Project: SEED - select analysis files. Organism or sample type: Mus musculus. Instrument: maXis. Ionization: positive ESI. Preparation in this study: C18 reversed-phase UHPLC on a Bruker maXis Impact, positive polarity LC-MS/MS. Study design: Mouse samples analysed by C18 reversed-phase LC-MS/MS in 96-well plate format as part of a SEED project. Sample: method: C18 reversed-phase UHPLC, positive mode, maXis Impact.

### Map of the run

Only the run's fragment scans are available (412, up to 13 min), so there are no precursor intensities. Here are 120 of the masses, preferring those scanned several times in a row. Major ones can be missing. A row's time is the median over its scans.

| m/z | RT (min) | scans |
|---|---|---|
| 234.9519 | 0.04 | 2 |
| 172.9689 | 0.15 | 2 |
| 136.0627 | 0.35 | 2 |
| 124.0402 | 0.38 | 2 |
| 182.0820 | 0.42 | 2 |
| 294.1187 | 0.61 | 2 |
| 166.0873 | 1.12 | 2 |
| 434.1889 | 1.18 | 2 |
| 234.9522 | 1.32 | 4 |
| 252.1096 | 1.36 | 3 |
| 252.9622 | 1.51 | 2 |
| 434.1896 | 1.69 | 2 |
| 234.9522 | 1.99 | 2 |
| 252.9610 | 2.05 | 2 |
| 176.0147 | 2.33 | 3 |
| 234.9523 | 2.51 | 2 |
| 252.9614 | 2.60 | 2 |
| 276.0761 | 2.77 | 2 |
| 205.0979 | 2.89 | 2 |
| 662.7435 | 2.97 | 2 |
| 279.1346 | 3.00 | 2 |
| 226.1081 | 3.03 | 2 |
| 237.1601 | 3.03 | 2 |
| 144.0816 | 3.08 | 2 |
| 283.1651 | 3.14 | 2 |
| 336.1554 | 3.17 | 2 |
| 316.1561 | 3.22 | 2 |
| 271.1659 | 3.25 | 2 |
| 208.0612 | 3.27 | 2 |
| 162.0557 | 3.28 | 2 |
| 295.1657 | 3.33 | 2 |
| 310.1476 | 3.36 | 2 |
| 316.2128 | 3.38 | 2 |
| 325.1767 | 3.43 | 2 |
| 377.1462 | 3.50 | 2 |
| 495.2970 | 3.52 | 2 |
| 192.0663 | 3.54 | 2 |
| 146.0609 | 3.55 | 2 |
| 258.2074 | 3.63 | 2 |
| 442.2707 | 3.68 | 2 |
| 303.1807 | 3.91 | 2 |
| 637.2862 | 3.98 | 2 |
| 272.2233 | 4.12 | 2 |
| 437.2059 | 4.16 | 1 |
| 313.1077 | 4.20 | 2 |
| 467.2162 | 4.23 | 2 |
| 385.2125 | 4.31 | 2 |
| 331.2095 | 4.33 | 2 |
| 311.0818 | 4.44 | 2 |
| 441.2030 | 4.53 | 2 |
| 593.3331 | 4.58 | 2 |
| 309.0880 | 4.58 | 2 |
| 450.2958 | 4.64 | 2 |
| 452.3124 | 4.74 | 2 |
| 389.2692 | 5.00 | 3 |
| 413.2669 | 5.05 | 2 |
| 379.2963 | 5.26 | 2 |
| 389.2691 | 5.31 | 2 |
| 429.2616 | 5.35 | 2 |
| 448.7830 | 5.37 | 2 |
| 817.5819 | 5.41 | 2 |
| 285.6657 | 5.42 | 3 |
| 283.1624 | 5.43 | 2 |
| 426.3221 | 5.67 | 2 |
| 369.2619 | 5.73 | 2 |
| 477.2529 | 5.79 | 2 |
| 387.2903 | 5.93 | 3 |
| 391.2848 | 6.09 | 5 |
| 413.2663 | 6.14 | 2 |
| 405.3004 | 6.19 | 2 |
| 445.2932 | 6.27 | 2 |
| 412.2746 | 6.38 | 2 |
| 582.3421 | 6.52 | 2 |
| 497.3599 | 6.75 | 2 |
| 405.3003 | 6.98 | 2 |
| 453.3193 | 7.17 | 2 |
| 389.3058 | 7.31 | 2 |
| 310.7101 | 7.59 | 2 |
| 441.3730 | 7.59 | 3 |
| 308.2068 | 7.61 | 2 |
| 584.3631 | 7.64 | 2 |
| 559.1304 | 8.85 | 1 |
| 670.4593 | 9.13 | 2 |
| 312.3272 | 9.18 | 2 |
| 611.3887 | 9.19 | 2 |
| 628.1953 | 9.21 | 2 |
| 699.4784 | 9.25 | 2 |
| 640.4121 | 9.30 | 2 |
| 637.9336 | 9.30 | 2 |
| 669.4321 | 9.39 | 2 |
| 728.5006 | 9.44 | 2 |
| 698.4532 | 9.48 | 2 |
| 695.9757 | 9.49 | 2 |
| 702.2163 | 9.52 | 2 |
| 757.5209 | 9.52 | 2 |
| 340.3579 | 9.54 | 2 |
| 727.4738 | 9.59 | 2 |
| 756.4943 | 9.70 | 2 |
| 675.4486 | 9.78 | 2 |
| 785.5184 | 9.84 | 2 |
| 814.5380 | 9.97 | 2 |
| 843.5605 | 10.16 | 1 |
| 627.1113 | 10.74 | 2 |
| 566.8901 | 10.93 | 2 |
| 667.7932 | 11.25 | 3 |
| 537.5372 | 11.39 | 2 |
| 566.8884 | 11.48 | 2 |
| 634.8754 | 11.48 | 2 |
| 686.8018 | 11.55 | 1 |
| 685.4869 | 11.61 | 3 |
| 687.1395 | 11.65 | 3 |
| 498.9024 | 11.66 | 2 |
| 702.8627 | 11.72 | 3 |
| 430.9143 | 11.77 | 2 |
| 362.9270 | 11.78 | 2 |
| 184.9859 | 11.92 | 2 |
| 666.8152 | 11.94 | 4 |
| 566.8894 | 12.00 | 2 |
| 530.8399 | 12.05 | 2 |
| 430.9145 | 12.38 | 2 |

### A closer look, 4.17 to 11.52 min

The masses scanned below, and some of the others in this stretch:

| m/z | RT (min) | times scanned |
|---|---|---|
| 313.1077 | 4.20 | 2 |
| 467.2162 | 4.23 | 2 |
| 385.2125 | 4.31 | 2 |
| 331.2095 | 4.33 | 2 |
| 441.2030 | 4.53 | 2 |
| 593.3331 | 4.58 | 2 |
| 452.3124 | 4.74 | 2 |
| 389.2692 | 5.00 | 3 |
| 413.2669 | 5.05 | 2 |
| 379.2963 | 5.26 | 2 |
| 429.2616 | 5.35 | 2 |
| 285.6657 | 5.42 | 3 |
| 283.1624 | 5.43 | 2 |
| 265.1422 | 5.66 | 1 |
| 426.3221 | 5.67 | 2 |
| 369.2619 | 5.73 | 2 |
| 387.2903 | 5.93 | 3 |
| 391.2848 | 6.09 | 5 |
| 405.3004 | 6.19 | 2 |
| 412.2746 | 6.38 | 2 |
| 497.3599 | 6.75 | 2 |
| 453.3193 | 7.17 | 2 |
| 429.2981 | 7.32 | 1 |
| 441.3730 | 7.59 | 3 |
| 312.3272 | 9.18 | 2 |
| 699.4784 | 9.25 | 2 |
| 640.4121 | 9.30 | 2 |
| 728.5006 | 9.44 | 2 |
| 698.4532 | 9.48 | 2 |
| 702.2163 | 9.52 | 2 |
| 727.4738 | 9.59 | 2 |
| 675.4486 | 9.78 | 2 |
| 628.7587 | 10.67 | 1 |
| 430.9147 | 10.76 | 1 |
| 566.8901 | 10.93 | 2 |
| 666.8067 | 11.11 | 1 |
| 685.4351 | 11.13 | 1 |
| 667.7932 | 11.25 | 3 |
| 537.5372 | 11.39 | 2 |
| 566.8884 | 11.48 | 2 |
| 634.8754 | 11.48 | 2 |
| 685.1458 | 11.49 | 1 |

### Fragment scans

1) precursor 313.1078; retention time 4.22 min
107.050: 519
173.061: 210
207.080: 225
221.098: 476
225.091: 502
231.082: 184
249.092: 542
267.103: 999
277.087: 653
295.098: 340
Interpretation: C18H17O5+; most likely C18H16O5 as [M+H]+. No structure assigned. Estimated probability 0.92.
Peak formulas, by exact mass:
m/z 107.050 C7H7O+
m/z 173.061 C11H9O2+ (C7H8O3 lost)
m/z 221.098 C16H13O+ (C2H4O4 lost)
m/z 225.091 C15H13O2+ (C3H4O3 lost)
m/z 231.082 C17H11O+
m/z 249.092 C17H13O2+ (CH2O2 + H2O lost)
m/z 267.103 C17H15O3+ (CH2O2 lost)
m/z 277.087 C18H13O3+ (2 H2O lost)
m/z 295.098 C18H15O4+ (H2O lost)

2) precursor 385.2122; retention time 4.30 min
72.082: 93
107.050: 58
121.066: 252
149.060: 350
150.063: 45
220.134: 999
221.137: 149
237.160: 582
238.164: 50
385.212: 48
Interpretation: The ion is C22H29N2O4+. Estimated probability 0.99.
Peak formulas, by exact mass:
m/z 72.082 C4H10N+
m/z 107.050 C7H7O+
m/z 121.066 C8H9O+
m/z 149.060 C9H9O2+
m/z 220.134 C13H18NO2+ (C9H11NO2 lost)
m/z 237.160 C13H21N2O2+ (C9H8O2 lost)
m/z 385.212 precursor

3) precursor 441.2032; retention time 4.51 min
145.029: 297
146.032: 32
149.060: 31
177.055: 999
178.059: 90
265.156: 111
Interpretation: [M+H]+, C24H28N2O6, c1c(C=CC(=O)NCCCCNC(=O)C=Cc2ccc(O)c(OC)c2)ccc(O)c1OC, Diferuloyl putrescine [level 2] Regioisomers cannot be ruled out by MS2. (Benzenoids / Phenols).
Peak formulas, by exact mass:
m/z 145.029 C9H5O2+
m/z 149.060 C9H9O2+
m/z 177.055 C10H9O3+ feruloyl acylium
m/z 265.156 C14H21N2O3+ (C10H8O3 lost)

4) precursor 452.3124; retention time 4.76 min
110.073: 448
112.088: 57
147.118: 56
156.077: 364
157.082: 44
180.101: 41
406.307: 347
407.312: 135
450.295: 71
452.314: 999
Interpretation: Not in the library, but it fragments like FA 18:2 amide of histidine offset by +34.0055 = +H2O2. 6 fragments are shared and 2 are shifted. Ion C24H42N3O5+, neutral C24H41N3O5. The link is tentative.
Peak formulas, by exact mass:
m/z 110.073 C5H8N3+
m/z 112.088 C5H10N3+
m/z 156.077 C6H10N3O2+
m/z 406.307 C23H40N3O3+ (CH2O2 lost)
m/z 452.314 precursor

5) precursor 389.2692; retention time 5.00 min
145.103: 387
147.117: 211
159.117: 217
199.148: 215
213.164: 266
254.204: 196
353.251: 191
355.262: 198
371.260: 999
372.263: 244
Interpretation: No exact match. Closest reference: a known compound, CC(C=CC(=O)O)C1CCC2C3C(O)CC4CC(O)CCC4(C)C3CCC12C ([M+H-H2O]+ 373.2737), shifted by +15.9949 (+O). (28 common, 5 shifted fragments) Ion formula C24H37O4+. Most simply an extra oxygen (hydroxylated or oxidized form), position undetermined. The link is tentative.
Peak formulas, by exact mass:
m/z 145.103 C11H13+
m/z 147.117 C11H15+
m/z 159.117 C12H15+
m/z 199.148 C15H19+ (C9H18O4 lost)
m/z 213.164 C16H21+ (C8H16O4 lost)
m/z 254.204 C19H26+•
m/z 353.251 C24H33O2+ (2 H2O lost)
m/z 371.260 C24H35O3+ (H2O lost)

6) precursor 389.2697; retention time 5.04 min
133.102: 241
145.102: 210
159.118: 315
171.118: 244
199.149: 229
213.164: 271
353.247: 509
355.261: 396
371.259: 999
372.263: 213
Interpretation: The ion is C24H37O4+. Estimated probability 1.00. Class: Steroids and steroid derivatives.
Peak formulas, by exact mass:
m/z 133.102 C10H13+
m/z 145.102 C11H13+
m/z 159.118 C12H15+
m/z 171.118 C13H15+
m/z 199.149 C15H19+ (C9H18O4 lost)
m/z 213.164 C16H21+ (C8H16O4 lost)
m/z 353.247 C24H33O2+ (2 H2O lost)
m/z 371.259 C24H35O3+ (H2O lost)

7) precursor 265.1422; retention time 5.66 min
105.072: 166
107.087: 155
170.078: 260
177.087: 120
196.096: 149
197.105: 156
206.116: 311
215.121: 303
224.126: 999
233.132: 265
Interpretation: Small ions: 107.087 C8H11+.

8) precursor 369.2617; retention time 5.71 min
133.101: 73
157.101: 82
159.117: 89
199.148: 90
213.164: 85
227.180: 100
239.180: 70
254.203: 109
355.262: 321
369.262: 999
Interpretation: Unknown.

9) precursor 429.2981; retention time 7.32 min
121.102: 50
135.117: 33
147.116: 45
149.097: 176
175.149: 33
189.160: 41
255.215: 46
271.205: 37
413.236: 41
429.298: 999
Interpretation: Small ions: 135.117 C10H15+, 121.102 C9H13+.

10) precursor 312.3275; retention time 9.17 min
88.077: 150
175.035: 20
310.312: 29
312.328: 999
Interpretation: C20H42NO+; most likely C20H41NO as [M+H]+. No structure assigned. Estimated probability 0.71.
Peak formulas, by exact mass:
m/z 88.077 C4H10NO+
m/z 312.328 precursor
Candidates for C20H41NO [M+H]+, with the chance of each:
4-hexadecylmorpholine, CCCCCCCCCCCCCCCCN1CCOCC1 0.11
none of these 0.89

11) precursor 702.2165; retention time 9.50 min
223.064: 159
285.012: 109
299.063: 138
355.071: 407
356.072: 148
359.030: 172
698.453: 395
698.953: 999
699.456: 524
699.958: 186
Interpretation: Reads as siloxane background ion. A better scan would help confirm this. Estimated probability 0.93.

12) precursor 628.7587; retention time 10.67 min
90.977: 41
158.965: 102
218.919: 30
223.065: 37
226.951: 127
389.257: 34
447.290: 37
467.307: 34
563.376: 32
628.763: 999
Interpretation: Reads as inorganic or metal-containing ion. Estimated probability 0.80.

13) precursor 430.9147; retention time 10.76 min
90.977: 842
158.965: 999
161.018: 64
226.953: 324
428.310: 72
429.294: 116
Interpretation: Reads as salt cluster ion. Estimated probability 0.80.

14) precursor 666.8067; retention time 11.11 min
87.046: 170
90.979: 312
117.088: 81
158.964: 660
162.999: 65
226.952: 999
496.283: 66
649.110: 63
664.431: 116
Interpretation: Reads as inorganic or metal-containing ion. Estimated probability 0.80.

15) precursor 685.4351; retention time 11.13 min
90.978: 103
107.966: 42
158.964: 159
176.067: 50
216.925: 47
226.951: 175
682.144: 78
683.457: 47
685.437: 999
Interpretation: Best ion formula, uncertain: C42H63NaO4P+. Another ion of the same compound would help confirm this.

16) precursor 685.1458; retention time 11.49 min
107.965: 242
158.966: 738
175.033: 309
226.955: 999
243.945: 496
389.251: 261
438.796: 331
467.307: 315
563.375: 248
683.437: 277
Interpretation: Reads as inorganic or metal-containing ion. Estimated probability 0.80.

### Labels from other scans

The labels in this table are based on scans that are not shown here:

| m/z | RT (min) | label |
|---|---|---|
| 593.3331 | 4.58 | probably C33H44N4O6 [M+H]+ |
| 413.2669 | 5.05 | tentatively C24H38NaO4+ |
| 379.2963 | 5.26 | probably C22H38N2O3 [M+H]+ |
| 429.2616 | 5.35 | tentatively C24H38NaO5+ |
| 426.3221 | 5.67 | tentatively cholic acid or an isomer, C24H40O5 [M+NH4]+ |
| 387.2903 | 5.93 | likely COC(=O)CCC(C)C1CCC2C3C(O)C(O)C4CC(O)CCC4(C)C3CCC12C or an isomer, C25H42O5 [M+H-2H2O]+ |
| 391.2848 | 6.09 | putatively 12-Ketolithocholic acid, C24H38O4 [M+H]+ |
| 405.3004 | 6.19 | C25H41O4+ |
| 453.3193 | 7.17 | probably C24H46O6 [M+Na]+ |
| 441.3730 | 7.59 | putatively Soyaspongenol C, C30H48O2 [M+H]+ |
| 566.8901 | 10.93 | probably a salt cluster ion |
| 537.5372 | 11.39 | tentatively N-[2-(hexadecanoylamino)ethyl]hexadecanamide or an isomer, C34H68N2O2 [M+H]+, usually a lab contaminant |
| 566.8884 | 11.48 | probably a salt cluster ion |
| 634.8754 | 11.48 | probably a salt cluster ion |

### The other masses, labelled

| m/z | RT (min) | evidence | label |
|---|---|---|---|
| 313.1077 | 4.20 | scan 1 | probably C18H16O5 [M+H]+ |
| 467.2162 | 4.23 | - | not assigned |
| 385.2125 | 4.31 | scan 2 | C22H29N2O4+ |
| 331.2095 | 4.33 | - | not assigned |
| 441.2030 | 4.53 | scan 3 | putatively Diferuloyl putrescine, C24H28N2O6 [M+H]+ |
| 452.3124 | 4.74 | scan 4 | C24H42N3O5+ |
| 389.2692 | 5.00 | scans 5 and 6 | C24H37O4+ |
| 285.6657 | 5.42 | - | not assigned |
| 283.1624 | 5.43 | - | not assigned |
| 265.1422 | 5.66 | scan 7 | not assigned |
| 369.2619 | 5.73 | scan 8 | not assigned |
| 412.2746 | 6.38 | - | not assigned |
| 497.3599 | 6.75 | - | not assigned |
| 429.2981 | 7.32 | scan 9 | not assigned |
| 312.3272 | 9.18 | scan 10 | probably C20H41NO [M+H]+ |
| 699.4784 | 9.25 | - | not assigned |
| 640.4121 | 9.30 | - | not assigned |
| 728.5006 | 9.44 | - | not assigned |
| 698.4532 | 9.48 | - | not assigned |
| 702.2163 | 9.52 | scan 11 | probably a siloxane background ion |
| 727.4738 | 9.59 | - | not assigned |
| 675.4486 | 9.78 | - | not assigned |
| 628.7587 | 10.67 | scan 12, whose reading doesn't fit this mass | not assigned |
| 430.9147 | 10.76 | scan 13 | probably a salt cluster ion |
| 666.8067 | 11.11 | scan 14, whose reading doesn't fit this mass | not assigned |
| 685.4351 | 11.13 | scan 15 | tentatively C42H63NaO4P+ |
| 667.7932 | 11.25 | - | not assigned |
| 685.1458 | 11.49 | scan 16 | probably an inorganic or metal-containing ion |